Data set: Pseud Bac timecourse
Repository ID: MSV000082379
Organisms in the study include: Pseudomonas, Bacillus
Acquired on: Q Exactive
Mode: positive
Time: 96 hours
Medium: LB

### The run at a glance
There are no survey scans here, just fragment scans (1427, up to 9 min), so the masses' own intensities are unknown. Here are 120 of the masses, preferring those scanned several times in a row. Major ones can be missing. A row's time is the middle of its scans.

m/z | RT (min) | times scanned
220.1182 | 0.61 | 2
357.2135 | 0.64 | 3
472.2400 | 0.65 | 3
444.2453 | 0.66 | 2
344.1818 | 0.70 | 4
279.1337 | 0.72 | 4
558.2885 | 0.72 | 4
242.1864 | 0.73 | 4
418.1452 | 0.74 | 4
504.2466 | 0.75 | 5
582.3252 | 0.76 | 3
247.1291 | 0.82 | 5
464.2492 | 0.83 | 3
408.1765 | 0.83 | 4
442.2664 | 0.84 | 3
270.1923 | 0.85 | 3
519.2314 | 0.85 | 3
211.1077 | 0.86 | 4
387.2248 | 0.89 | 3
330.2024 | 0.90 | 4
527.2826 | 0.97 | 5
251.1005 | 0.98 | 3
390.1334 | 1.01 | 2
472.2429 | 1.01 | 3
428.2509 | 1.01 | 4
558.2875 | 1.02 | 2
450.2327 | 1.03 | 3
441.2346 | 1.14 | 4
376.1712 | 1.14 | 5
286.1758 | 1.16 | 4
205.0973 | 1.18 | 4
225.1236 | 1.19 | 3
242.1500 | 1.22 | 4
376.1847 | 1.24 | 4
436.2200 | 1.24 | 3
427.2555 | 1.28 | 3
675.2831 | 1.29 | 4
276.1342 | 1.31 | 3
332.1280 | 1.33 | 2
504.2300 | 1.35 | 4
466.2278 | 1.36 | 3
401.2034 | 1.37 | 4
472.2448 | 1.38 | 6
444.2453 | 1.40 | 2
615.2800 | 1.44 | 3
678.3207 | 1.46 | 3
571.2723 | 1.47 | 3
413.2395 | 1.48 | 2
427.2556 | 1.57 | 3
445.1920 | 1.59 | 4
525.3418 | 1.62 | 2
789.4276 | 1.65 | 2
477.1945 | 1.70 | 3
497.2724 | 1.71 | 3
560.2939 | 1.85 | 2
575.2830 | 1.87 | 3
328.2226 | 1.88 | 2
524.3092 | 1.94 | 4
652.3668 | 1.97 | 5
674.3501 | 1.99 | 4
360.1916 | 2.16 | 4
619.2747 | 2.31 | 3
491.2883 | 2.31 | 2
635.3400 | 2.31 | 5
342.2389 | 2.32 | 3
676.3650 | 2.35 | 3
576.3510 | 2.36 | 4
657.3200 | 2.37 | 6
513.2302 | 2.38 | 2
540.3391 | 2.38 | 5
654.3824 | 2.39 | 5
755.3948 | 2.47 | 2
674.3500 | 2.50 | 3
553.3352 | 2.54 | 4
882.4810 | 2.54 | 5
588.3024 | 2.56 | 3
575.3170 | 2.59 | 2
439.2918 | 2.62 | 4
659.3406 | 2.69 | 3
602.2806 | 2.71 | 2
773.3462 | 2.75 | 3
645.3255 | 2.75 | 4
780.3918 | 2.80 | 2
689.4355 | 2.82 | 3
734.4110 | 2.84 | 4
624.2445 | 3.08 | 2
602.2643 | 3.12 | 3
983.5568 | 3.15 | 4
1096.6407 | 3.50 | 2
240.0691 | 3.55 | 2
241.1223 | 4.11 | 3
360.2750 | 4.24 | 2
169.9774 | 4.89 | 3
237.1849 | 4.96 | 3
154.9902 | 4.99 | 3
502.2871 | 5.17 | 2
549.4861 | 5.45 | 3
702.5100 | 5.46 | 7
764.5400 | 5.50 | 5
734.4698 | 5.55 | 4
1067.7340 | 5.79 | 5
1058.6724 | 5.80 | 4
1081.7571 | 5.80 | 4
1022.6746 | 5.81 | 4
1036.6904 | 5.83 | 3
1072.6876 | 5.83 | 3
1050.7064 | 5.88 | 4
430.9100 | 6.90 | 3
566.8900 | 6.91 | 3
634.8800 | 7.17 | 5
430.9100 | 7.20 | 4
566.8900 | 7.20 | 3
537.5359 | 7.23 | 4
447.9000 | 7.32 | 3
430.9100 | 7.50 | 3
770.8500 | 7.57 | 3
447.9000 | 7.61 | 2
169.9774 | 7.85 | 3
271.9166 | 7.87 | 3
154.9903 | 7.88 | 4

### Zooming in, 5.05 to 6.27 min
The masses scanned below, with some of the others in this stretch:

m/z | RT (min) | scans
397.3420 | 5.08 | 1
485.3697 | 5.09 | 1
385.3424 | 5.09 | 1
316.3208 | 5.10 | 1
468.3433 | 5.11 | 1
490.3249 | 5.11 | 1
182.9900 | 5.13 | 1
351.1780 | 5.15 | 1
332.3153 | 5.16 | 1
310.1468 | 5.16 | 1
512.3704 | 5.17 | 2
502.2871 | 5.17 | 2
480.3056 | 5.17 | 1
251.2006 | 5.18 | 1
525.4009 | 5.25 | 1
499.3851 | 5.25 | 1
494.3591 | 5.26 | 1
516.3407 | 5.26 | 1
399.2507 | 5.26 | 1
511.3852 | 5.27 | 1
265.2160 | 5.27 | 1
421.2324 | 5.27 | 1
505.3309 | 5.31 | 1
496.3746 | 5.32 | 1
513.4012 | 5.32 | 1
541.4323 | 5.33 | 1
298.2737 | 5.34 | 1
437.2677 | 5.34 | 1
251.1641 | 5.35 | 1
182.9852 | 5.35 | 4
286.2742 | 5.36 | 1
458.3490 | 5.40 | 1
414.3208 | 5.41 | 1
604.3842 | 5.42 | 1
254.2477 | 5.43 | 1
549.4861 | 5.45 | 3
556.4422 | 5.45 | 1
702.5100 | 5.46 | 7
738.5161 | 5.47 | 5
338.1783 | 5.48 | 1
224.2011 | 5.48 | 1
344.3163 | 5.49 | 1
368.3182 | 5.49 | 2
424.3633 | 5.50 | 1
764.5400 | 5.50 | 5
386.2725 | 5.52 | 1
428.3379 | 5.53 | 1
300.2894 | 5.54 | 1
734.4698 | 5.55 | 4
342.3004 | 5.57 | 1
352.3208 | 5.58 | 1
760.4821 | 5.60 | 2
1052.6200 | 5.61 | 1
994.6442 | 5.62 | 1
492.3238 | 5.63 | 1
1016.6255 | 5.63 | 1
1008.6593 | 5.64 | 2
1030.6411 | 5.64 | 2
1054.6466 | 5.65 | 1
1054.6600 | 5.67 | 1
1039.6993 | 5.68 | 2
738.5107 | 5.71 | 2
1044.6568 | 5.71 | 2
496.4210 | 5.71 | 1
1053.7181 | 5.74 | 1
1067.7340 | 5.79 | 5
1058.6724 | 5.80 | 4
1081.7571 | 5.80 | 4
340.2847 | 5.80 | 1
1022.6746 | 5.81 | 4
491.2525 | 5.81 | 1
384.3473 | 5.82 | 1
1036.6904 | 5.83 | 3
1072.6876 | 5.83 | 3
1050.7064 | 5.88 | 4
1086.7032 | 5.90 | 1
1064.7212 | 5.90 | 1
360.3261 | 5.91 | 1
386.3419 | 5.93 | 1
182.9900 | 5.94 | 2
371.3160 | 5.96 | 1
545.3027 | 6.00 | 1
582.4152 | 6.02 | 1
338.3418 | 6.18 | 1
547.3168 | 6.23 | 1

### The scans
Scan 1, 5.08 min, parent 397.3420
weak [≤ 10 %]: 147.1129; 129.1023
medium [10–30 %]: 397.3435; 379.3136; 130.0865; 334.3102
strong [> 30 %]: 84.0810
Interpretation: Ion C23H45N2O3+, likely [M+H]+ of C23H44N2O3; structure open. Confidence 0.94.

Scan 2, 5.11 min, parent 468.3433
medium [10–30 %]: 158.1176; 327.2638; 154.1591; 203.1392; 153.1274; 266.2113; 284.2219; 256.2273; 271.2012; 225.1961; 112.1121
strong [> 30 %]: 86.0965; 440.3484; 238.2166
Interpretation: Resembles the [M+H]+ spectrum of Xefoampeptide B (CCCCCCCC1CC(=O)NC(CC(C)C)C(=O)NC(CC(C)C)C(=O)NC(C(C)C)C(=O)O1, m/z 496.3745); the precursor differs by -C2H4. So [M+H]+ of C25H45N3O5. The formula is firmer than the structure.

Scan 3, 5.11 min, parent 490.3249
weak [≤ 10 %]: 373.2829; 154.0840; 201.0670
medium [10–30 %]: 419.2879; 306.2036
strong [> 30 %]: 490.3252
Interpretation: Appears at about the same time as scan 2, and the two masses fit one molecule, C25H45N3O5, as [M+H]+ there and [M+Na]+ here. So this ion is probably C25H45N3NaO5+.

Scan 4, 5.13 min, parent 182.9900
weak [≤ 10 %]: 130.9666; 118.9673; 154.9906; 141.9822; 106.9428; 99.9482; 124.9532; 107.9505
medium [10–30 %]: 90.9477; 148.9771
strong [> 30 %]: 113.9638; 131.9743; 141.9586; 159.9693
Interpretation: Likely inorganic or metal-containing ion. Confidence 0.80.

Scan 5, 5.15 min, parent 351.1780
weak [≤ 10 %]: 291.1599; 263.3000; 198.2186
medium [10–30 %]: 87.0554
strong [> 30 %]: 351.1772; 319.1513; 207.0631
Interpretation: Precursor loses CH4O to 319.1513. Best ion formula, uncertain: C17H28NaO6+. Confidence 0.67.

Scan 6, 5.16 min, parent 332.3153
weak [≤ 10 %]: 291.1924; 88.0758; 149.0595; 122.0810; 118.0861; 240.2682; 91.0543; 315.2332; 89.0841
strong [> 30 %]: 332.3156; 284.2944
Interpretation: Best ion formula, uncertain: C19H42NO3+. Confidence 0.87.
Structure candidates for C19H42NO3 [M]+, most likely first:
  CCCCCCCCCCCCCCC[N+](O)(CCO)CCO (in silico) 0.14
  other 0.86

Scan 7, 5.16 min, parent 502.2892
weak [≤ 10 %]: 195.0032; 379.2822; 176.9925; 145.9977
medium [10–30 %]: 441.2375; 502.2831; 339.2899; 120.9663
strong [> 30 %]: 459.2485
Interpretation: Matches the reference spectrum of LPE 18:1: C23H46NO7P, ion [M+Na]+. Double-bond position and branching are not determined.

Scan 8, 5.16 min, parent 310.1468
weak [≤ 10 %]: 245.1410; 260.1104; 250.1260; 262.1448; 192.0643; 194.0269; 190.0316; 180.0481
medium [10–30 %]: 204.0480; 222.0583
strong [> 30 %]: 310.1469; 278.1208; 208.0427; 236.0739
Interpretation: Precursor loses CH4O to 278.1208. Best ion formula, uncertain: C16H24NO3S+. Confidence 0.51.

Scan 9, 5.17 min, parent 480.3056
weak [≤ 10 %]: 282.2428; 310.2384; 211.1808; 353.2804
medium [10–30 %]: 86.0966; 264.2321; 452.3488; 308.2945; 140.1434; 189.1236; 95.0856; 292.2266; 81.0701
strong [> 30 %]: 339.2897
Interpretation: Elutes with scan 7, and the two masses fit one molecule, C23H46NO7P, as [M+Na]+ there and [M+H]+ here. From this scan alone: Fragments with one fitting formula: 140.1434 C9H18N+, 95.0856 C7H11+, 86.0966 C5H12N+, 81.0701 C6H9+. Possible markers: 86.0966 (leucine or isoleucine immonium).

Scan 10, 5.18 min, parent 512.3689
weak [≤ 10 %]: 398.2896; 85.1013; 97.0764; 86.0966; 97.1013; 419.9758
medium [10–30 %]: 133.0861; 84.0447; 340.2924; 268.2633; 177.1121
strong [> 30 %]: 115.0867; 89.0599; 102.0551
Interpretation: Ion C27H50N3O6+, likely [M+H]+ of C27H49N3O6; structure open. Confidence 0.86. Class: Carboxylic acids and derivatives. A better scan would help confirm this.

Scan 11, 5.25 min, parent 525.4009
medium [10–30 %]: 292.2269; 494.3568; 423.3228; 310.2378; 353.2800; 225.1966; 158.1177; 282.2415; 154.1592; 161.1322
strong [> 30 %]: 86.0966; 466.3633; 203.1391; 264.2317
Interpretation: Best ion formula, uncertain: C28H53N4O5+. Confidence 0.82.

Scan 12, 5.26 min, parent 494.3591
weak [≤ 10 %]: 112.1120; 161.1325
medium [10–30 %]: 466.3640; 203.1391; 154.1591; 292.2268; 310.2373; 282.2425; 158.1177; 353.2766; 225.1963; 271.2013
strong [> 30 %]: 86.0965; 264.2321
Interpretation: Precursor loses CO to 466.3640. Ion C27H48N3O5+, likely [M+H]+ of C27H47N3O5; structure open. Confidence 0.81.

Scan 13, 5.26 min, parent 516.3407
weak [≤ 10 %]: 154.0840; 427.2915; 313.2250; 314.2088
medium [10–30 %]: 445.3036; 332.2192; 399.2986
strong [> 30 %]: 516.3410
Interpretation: Elutes with scan 12, and together they fit one molecule, C27H47N3O5, as [M+H]+ there and [M+Na]+ here. The ion is then C27H47N3NaO5+.

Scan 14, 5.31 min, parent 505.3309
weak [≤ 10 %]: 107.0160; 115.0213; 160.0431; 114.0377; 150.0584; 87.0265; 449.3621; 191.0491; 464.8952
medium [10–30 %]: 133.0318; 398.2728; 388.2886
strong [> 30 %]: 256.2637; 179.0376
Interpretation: Ion C25H49N2O6S+, likely [M+H]+ of C25H48N2O6S; structure open. Confidence 0.80.
Structure candidates for C25H48N2O6S [M+H]+, most likely first:
  CCCCCCCCCCCCCCCC(=O)NC(CSCC(O)CO)C(=O)NC(C)C(=O)O (in silico) 0.15
  other 0.85

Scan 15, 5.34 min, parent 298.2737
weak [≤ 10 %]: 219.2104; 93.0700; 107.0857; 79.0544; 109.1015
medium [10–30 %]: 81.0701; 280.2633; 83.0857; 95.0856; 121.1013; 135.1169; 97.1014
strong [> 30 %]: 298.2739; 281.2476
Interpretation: Precursor loses NH3 to 281.2476, H2O to 280.2633. Tentatively the lipid NAE 16:1 (C18H35NO2, [M+H]+). Confidence 0.95.

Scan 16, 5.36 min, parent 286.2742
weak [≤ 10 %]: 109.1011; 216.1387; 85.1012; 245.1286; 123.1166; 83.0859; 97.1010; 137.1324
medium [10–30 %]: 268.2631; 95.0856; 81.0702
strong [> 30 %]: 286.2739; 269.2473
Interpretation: Precursor loses NH3 to 269.2473, H2O to 268.2631. [M+H]+ of C17H35NO2; probably Pentadecanoyl Ethanolamide, CCCCCCCCCCCCCCC(=O)NCCO or a near isomer. Confidence 0.84.
Structure candidates for C17H35NO2 [M+H]+, most likely first:
  Pentadecanoyl Ethanolamide, CCCCCCCCCCCCCCC(=O)NCCO 0.13
  other 0.87

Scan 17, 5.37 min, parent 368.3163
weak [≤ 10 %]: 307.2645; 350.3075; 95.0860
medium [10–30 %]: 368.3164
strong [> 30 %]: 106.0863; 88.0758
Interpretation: Probably FA 18:2 amide of diethanolamine, C22H41NO3, as [M+H]+. Confidence 0.70.

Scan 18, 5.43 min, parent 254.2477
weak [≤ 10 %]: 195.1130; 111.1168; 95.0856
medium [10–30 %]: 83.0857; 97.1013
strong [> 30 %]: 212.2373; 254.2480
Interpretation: Composition C16H32NO+; not identified further. Confidence 0.99.
Structure candidates, most likely first:
  N-[(Z)-tetradec-7-enyl]acetamide, CCCCCCC=CCCCCCCNC(C)=O as [M+H]+ 0.08
  N-(3-hydroxytetradecan-2-yl)acetamide, CCCCCCCCCCCC(O)C(C)NC(C)=O as [M+H-H2O]+ 0.06
  CC(=O)NCCCCCCCCCCCC(C)(C)O as [M+H-H2O]+ (in silico) 0.05
  other 0.81

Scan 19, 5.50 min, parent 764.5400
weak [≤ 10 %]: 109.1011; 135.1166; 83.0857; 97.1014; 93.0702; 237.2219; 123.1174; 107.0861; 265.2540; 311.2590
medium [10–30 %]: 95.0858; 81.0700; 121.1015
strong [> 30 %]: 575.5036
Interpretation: Ion C40H79NO10P+, likely [M+NH4]+ of C40H75O10P; structure open. Confidence 0.75. Class: Glycerophospholipids.

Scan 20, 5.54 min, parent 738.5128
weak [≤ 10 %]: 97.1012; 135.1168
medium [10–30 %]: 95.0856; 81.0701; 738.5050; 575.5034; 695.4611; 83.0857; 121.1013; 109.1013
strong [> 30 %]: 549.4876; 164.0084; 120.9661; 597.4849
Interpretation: Fragments with one fitting formula: 121.1013 C9H13+, 109.1013 C8H13+, 95.0856 C7H11+, 83.0857 C6H11+, 81.0701 C6H9+.

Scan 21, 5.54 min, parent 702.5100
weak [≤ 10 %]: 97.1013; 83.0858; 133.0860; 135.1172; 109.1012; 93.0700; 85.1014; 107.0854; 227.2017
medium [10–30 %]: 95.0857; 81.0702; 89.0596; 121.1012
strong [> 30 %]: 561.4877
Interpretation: Composition C38H73NO8P+; not identified further. Confidence 1.00. Class: Glycerophospholipids.

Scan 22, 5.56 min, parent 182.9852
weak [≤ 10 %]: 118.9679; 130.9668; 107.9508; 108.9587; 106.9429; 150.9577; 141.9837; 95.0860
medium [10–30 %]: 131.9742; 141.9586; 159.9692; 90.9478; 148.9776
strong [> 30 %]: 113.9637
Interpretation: Likely inorganic or metal-containing ion. Confidence 0.80.

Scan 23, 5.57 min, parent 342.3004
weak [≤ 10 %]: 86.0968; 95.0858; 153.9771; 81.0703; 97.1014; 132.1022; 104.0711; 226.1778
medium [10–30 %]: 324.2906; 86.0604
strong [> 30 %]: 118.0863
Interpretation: Ion C20H40NO3+, likely [M+H]+ of C20H39NO3; structure open. Confidence 0.94.

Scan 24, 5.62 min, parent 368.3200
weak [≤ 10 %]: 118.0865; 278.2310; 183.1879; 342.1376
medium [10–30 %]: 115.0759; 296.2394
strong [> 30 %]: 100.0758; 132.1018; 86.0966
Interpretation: Fragments with one fitting formula: 132.1018 C6H14NO2+, 118.0865 C5H12NO2+, 115.0759 C6H11O2+, 100.0758 C5H10NO+, 86.0966 C5H12N+. Possible markers: 86.0966 (leucine or isoleucine immonium).

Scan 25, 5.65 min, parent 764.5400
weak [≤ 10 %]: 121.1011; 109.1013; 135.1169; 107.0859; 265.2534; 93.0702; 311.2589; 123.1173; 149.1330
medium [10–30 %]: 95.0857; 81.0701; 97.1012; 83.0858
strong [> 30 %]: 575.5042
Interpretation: Ion C40H79NO10P+, likely [M+NH4]+ of C40H75O10P; structure open. Confidence 0.75.

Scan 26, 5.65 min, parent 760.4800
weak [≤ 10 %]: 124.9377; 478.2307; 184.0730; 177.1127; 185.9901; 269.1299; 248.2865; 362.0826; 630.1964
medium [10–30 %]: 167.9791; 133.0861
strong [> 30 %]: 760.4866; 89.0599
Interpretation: Fragments with one fitting formula: 133.0861 C6H13O3+, 89.0599 C4H9O2+. Possible markers: 133.0861 (polyethylene glycol unit), 89.0599 (polyethylene glycol unit).

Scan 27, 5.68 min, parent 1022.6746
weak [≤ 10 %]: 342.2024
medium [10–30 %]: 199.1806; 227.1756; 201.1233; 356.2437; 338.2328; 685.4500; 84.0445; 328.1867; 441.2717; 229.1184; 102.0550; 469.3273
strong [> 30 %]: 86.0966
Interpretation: Ion C52H92N7O13+, likely [M+H]+ of C52H91N7O13; structure open. Confidence 1.00.

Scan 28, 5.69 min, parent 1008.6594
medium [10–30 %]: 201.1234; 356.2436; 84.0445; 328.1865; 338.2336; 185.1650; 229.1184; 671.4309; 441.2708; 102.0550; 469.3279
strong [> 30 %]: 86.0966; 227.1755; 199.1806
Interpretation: Ion C51H90N7O13+, likely [M+H]+ of C51H89N7O13; structure open. Confidence 0.99. Class: Peptidomimetics.
Structure candidates for C51H89N7O13 [M+H]+, most likely first:
  CC(C)CCCCCCCCC1CC(=O)NC(CCC(=O)O)C(=O)NC(CC(C)C)C(=O)NC(CC(C)C)C(=O)NC(C(C)C)C(=O)NC(CC(=O)O)C(=O)NC(CC(C)C)C(=O)NC(C(C)C)C(=O)O1 0.27
  CCCCCCCCCCCC1CC(=O)NC(CCC(=O)O)C(=O)NC(CC(C)C)C(=O)NC(CC(C)C)C(=O)NC(C(C)C)C(=O)NC(CC(=O)O)C(=O)NC(CC(C)C)C(=O)NC(C(C)C)C(=O)O1 (in silico) 0.05
  CCC(C)CCCCCCCC1CC(=O)NC(CCC(=O)O)C(=O)NC(CC(C)C)C(=O)NC(CC(C)C)C(=O)NC(C(C)C)C(=O)NC(CC(=O)O)C(=O)NC(CC(C)C)C(=O)NC(C(C)C)C(=O)O1 0.04
  other 0.64

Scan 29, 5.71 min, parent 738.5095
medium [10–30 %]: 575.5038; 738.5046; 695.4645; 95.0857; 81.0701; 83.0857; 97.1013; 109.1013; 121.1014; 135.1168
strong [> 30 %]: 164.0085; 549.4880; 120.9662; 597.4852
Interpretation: Fragments with one fitting formula: 109.1013 C8H13+, 97.1013 C7H13+, 95.0857 C7H11+, 83.0857 C6H11+, 81.0701 C6H9+.

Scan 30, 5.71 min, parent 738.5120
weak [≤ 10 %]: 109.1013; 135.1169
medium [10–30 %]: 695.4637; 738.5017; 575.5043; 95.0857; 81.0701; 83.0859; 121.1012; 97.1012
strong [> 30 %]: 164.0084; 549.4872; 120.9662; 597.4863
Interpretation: Fragments with one fitting formula: 121.1012 C9H13+, 97.1012 C7H13+, 95.0857 C7H11+, 83.0859 C6H11+, 81.0701 C6H9+.

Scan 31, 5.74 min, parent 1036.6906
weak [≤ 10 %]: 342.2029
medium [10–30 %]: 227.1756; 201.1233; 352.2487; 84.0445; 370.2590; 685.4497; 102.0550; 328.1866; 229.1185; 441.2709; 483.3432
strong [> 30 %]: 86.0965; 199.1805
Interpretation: Ion C53H94N7O13+, likely [M+H]+ of C53H93N7O13; structure open. Confidence 1.00.

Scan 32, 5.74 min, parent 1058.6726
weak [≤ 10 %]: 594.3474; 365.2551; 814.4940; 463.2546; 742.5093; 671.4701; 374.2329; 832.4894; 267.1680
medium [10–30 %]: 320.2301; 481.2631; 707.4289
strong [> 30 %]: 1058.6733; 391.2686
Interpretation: Appears at about the same time as scan 31, and together they fit one molecule, C53H93N7O13, as [M+H]+ there and [M+Na]+ here. That would make the ion C53H93N7NaO13+.

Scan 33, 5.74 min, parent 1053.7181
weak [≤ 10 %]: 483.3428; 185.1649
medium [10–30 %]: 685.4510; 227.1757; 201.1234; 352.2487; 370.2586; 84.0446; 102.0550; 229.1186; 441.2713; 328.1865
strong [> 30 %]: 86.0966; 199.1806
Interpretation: Tentatively CCCCCCCCCCCCC1CC(=O)NC(CCC(=O)O)C(=O)NC(CC(C)C)C(=O)NC(CC(C)C)C(=O)NC(C(C)C)C(=O)NC(CC(=O)O)C(=O)NC(CC(C)C)C(=O)NC(CC(C)C)C(=O)O1 or a related isomer (C53H93N7O13, [M+NH4]+). Confidence 0.52.
Structure candidates for C53H93N7O13 [M+NH4]+, most likely first:
  CCCCCCCCCCCCC1CC(=O)NC(CCC(=O)O)C(=O)NC(CC(C)C)C(=O)NC(CC(C)C)C(=O)NC(C(C)C)C(=O)NC(CC(=O)O)C(=O)NC(CC(C)C)C(=O)NC(CC(C)C)C(=O)O1 0.06
  Surfactin C, CC(C)CCCCCCCCCC1CC(O)=NC(CCC(=O)O)C(O)=NC(CC(C)C)C(O)=NC(CC(C)C)C(O)=NC(C(C)C)C(O)=NC(CC(=O)O)C(O)=NC(CC(C)C)C(O)=NC(CC(C)C)C(=O)O1 0.06
  other 0.88

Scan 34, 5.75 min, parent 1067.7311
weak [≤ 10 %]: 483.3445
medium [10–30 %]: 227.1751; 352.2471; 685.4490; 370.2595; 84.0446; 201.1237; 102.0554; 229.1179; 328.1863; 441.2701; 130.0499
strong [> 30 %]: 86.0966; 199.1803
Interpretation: Ion C54H99N8O13+, likely [M+NH4]+ of C54H95N7O13; structure open. Confidence 0.96.
Structure candidates for C54H95N7O13 [M+NH4]+, most likely first:
  Surfactin D, CC(C)CCCCCCCCCCC1CC(=O)NC(CCC(=O)O)C(=O)NC(CC(C)C)C(=O)NC(CC(C)C)C(=O)NC(C(C)C)C(=O)NC(CC(=O)O)C(=O)NC(CC(C)C)C(=O)NC(CC(C)C)C(=O)O1 0.10
  other 0.90

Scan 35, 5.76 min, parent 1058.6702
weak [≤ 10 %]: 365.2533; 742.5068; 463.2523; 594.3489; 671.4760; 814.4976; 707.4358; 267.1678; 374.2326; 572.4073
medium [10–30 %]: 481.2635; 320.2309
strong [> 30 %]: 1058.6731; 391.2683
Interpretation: Elutes with scan 33, and the two masses fit one molecule, C53H93N7O13, as [M+NH4]+ there and [M+Na]+ here. The ion is then C53H93N7NaO13+.

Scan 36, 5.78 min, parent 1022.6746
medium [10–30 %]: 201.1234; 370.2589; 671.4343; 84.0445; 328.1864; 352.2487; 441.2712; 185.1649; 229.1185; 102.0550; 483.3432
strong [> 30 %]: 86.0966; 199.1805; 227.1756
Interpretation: Ion C52H92N7O13+, likely [M+H]+ of C52H91N7O13; structure open. Confidence 0.98.
Structure candidates for C52H91N7O13 [M+H]+, most likely first:
  CC(C)CCCCCCCCCC1CC(=O)NC(CCC(=O)O)C(=O)NC(CC(C)C)C(=O)NC(CC(C)C)C(=O)NC(C(C)C)C(=O)NC(CC(=O)O)C(=O)NC(CC(C)C)C(=O)NC(C(C)C)C(=O)O1 0.44
  CCC(C)CCCCCCCCC1CC(=O)NC(CCC(=O)O)C(=O)NC(CC(C)C)C(=O)NC(CC(C)C)C(=O)NC(C(C)C)C(=O)NC(CC(=O)O)C(=O)NC(CC(C)C)C(=O)NC(C(C)C)C(=O)O1 0.12
  CCCCCCCCCCCCCC1OC(=O)C(CC(C)C)NC(=O)C(CC(C)C)NC(=O)C(CC(=O)O)NC(=O)C(C(C)C)NC(=O)C(CC(C)C)NC(=O)C(C(C)C)NC(=O)C(CCC(=O)O)NC1=O 0.04
  other 0.40

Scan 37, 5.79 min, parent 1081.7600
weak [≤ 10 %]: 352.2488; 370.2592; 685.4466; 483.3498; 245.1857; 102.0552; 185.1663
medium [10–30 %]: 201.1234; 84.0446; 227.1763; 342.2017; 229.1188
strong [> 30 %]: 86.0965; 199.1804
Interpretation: Fragments with one fitting formula: 86.0965 C5H12N+, 84.0446 C4H6NO+. Possible markers: 86.0965 (leucine or isoleucine immonium), 84.0446 (glutamate or glutamine fragment).

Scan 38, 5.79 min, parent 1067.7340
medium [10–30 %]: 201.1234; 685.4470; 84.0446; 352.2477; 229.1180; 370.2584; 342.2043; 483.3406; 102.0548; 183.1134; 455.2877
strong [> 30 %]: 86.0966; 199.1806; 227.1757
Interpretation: Ion C54H99N8O13+, likely [M+NH4]+ of C54H95N7O13; structure open. Confidence 0.96.
Structure candidates for C54H95N7O13 [M+NH4]+, most likely first:
  Surfactin D, CC(C)CCCCCCCCCCC1CC(=O)NC(CCC(=O)O)C(=O)NC(CC(C)C)C(=O)NC(CC(C)C)C(=O)NC(C(C)C)C(=O)NC(CC(=O)O)C(=O)NC(CC(C)C)C(=O)NC(CC(C)C)C(=O)O1 0.10
  other 0.90

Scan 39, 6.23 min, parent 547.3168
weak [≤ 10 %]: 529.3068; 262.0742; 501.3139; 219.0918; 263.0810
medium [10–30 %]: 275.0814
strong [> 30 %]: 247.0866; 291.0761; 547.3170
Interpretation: Best ion formula, uncertain: C33H43N2O5+. Confidence 0.66.

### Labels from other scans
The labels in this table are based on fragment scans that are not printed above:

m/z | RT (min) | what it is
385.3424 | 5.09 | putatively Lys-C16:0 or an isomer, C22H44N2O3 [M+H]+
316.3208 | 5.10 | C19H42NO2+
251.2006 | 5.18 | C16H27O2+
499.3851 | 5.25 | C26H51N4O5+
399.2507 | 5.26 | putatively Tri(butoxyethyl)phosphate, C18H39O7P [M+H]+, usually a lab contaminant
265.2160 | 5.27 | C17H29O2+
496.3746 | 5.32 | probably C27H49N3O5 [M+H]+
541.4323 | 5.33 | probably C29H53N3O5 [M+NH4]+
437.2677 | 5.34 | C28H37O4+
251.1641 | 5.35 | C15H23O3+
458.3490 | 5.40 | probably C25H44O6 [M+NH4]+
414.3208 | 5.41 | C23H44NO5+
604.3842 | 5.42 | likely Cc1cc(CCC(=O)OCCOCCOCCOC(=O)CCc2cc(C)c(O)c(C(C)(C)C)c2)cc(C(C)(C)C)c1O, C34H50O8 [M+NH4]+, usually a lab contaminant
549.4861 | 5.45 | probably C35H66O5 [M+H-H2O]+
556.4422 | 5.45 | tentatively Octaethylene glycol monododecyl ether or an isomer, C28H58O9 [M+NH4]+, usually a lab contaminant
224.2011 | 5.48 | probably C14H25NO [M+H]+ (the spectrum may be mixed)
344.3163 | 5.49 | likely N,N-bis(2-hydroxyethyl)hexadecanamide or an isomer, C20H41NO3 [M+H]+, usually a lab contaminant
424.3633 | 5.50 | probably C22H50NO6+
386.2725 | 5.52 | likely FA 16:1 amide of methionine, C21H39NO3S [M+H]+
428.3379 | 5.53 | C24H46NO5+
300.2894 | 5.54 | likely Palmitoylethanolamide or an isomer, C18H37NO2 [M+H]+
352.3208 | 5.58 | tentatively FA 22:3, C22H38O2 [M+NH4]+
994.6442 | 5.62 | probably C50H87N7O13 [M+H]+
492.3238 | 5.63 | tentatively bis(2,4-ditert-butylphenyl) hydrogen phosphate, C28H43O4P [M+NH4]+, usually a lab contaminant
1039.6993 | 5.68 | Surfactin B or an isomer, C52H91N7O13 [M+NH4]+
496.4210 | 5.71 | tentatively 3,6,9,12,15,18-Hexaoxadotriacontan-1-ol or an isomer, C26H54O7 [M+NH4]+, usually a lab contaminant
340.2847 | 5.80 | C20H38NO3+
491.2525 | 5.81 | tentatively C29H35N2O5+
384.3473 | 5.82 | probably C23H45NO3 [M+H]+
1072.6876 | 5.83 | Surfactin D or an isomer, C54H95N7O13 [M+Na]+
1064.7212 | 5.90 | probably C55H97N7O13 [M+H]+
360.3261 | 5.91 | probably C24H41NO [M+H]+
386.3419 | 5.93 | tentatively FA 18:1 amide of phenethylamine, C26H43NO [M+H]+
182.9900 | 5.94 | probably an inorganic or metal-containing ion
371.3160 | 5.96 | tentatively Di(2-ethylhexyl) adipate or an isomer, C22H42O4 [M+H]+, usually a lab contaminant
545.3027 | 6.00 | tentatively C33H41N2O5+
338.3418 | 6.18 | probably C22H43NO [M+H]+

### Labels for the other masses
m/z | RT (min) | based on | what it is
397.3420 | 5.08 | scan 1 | probably C23H44N2O3 [M+H]+
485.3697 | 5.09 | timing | probably [M+NH4]+ of the molecule that gives 468.3433 (C25H45N3O5)
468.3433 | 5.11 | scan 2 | probably C25H45N3O5 [M+H]+
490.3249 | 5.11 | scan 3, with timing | probably [M+Na]+ of the molecule that gives 468.3433 (C25H45N3O5)
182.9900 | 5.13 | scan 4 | probably an inorganic or metal-containing ion
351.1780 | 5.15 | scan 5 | tentatively C17H28NaO6+
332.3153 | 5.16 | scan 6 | tentatively C19H42NO3+
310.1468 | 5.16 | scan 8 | tentatively C16H24NO3S+
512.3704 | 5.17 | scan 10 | probably C27H49N3O6 [M+H]+
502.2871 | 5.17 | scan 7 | putatively LPE 18:1, C23H46NO7P [M+Na]+
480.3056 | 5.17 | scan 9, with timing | probably [M+H]+ of the molecule that gives 502.2871 (putatively LPE 18:1)
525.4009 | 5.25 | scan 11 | tentatively C28H53N4O5+
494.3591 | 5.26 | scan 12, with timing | probably [M+H]+ of the molecule that gives 516.3407 (C27H47N3O5)
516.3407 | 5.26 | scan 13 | probably C27H47N3O5 [M+Na]+
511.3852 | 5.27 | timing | probably [M+NH4]+ of the molecule that gives 516.3407 (C27H47N3O5)
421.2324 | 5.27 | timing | probably [M+Na]+ of the molecule that gives 399.2507 (putatively Tri(butoxyethyl)phosphate), usually a lab contaminant
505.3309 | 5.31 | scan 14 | probably C25H48N2O6S [M+H]+
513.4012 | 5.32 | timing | probably [M+NH4]+ of the molecule that gives 496.3746 (C27H49N3O5)
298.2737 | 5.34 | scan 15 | tentatively NAE 16:1, C18H35NO2 [M+H]+
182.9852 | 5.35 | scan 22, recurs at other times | probably an inorganic or metal-containing ion (perhaps background, or a peak's tail)
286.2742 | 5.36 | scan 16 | likely Pentadecanoyl Ethanolamide or an isomer, C17H35NO2 [M+H]+
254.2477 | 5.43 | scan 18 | C16H32NO+
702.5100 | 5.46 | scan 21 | C38H73NO8P+
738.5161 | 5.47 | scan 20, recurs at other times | no label (perhaps background, or a peak's tail)
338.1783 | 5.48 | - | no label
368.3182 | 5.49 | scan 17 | likely FA 18:2 amide of diethanolamine, C22H41NO3 [M+H]+, usually a lab contaminant
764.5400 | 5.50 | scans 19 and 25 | probably C40H75O10P [M+NH4]+
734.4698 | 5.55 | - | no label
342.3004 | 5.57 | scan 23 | probably C20H39NO3 [M+H]+
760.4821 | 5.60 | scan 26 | no label
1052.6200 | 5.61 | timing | probably [M+2Na-H]+ of the molecule that gives 1008.6593 (C51H89N7O13)
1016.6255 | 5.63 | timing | probably [M+Na]+ of the molecule that gives 994.6442 (C50H87N7O13)
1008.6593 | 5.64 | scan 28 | probably C51H89N7O13 [M+H]+
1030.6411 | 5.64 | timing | probably [M+Na]+ of the molecule that gives 1008.6593 (C51H89N7O13)
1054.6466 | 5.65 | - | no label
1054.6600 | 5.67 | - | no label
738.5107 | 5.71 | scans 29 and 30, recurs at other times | no label (perhaps background, or a peak's tail)
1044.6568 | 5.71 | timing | probably [M+Na]+ of the molecule that gives 1039.6993 (Surfactin B or an isomer)
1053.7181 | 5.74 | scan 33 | tentatively CCCCCCCCCCCCC1CC(=O)NC(CCC(=O)O)C(=O)NC(CC(C)C)C(=O)NC(CC(C)C)C(=O)NC(C(C)C)C(=O)NC(CC(=O)O)C(=O)NC(CC(C)C)C(=O)NC(CC(C)C)C(=O)O1 or an isomer, C53H93N7O13 [M+NH4]+
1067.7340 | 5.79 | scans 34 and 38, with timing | probably [M+NH4]+ of the molecule that gives 1072.6876 (Surfactin D or an isomer)
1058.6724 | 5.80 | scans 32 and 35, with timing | probably [M+Na]+ of the molecule that gives 1053.7181 (C53H93N7O13)
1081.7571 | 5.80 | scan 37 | no label
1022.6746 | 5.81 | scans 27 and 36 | probably C52H91N7O13 [M+H]+
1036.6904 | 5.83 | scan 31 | probably C53H93N7O13 [M+H]+
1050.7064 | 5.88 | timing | probably [M+H]+ of the molecule that gives 1072.6876 (Surfactin D or an isomer)
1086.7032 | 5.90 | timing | probably [M+Na]+ of the molecule that gives 1064.7212 (C55H97N7O13)
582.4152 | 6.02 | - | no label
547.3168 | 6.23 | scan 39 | tentatively C33H43N2O5+

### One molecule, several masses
- At 5.11 min, 3 masses probably come from one molecule, C25H45N3O5: 468.3433 [M+H]+, 490.3249 [M+Na]+ and 485.3697 [M+NH4]+.
- At 5.17 min, 2 masses probably come from one molecule, putatively LPE 18:1 (C23H46NO7P): 502.2871 [M+Na]+ and 480.3056 [M+H]+.
- At 5.26 min, 3 masses probably come from one molecule, C27H47N3O5: 516.3407 [M+Na]+, 494.3591 [M+H]+ and 511.3852 [M+NH4]+.
- At 5.26 min, 2 masses probably come from one molecule, putatively Tri(butoxyethyl)phosphate (C18H39O7P), usually a lab contaminant: 399.2507 [M+H]+ and 421.2324 [M+Na]+.
- At 5.32 min, 2 masses probably come from one molecule, C27H49N3O5: 496.3746 [M+H]+ and 513.4012 [M+NH4]+.
- At 5.62 min, 2 masses probably come from one molecule, C50H87N7O13: 994.6442 [M+H]+ and 1016.6255 [M+Na]+.
- At 5.64 min, 3 masses probably come from one molecule, C51H89N7O13: 1008.6593 [M+H]+, 1030.6411 [M+Na]+ and 1052.6200 [M+2Na-H]+.
- At 5.68 min, 2 masses probably come from one molecule, Surfactin B or an isomer (C52H91N7O13): 1039.6993 [M+NH4]+ and 1044.6568 [M+Na]+.
- At 5.74 min, 2 masses probably come from one molecule, tentatively CCCCCCCCCCCCC1CC(=O)NC(CCC(=O)O)C(=O)NC(CC(C)C)C(=O)NC(CC(C)C)C(=O)NC(C(C)C)C(=O)NC(CC(=O)O)C(=O)NC(CC(C)C)C(=O)NC(CC(C)C)C(=O)O1 or an isomer (C53H93N7O13): 1053.7181 [M+NH4]+ and 1058.6724 [M+Na]+.
- At 5.83 min, 3 masses probably come from one molecule, Surfactin D or an isomer (C54H95N7O13): 1072.6876 [M+Na]+, 1050.7064 [M+H]+ and 1067.7340 [M+NH4]+.
- At 5.90 min, 2 masses probably come from one molecule, C55H97N7O13: 1064.7212 [M+H]+ and 1086.7032 [M+Na]+.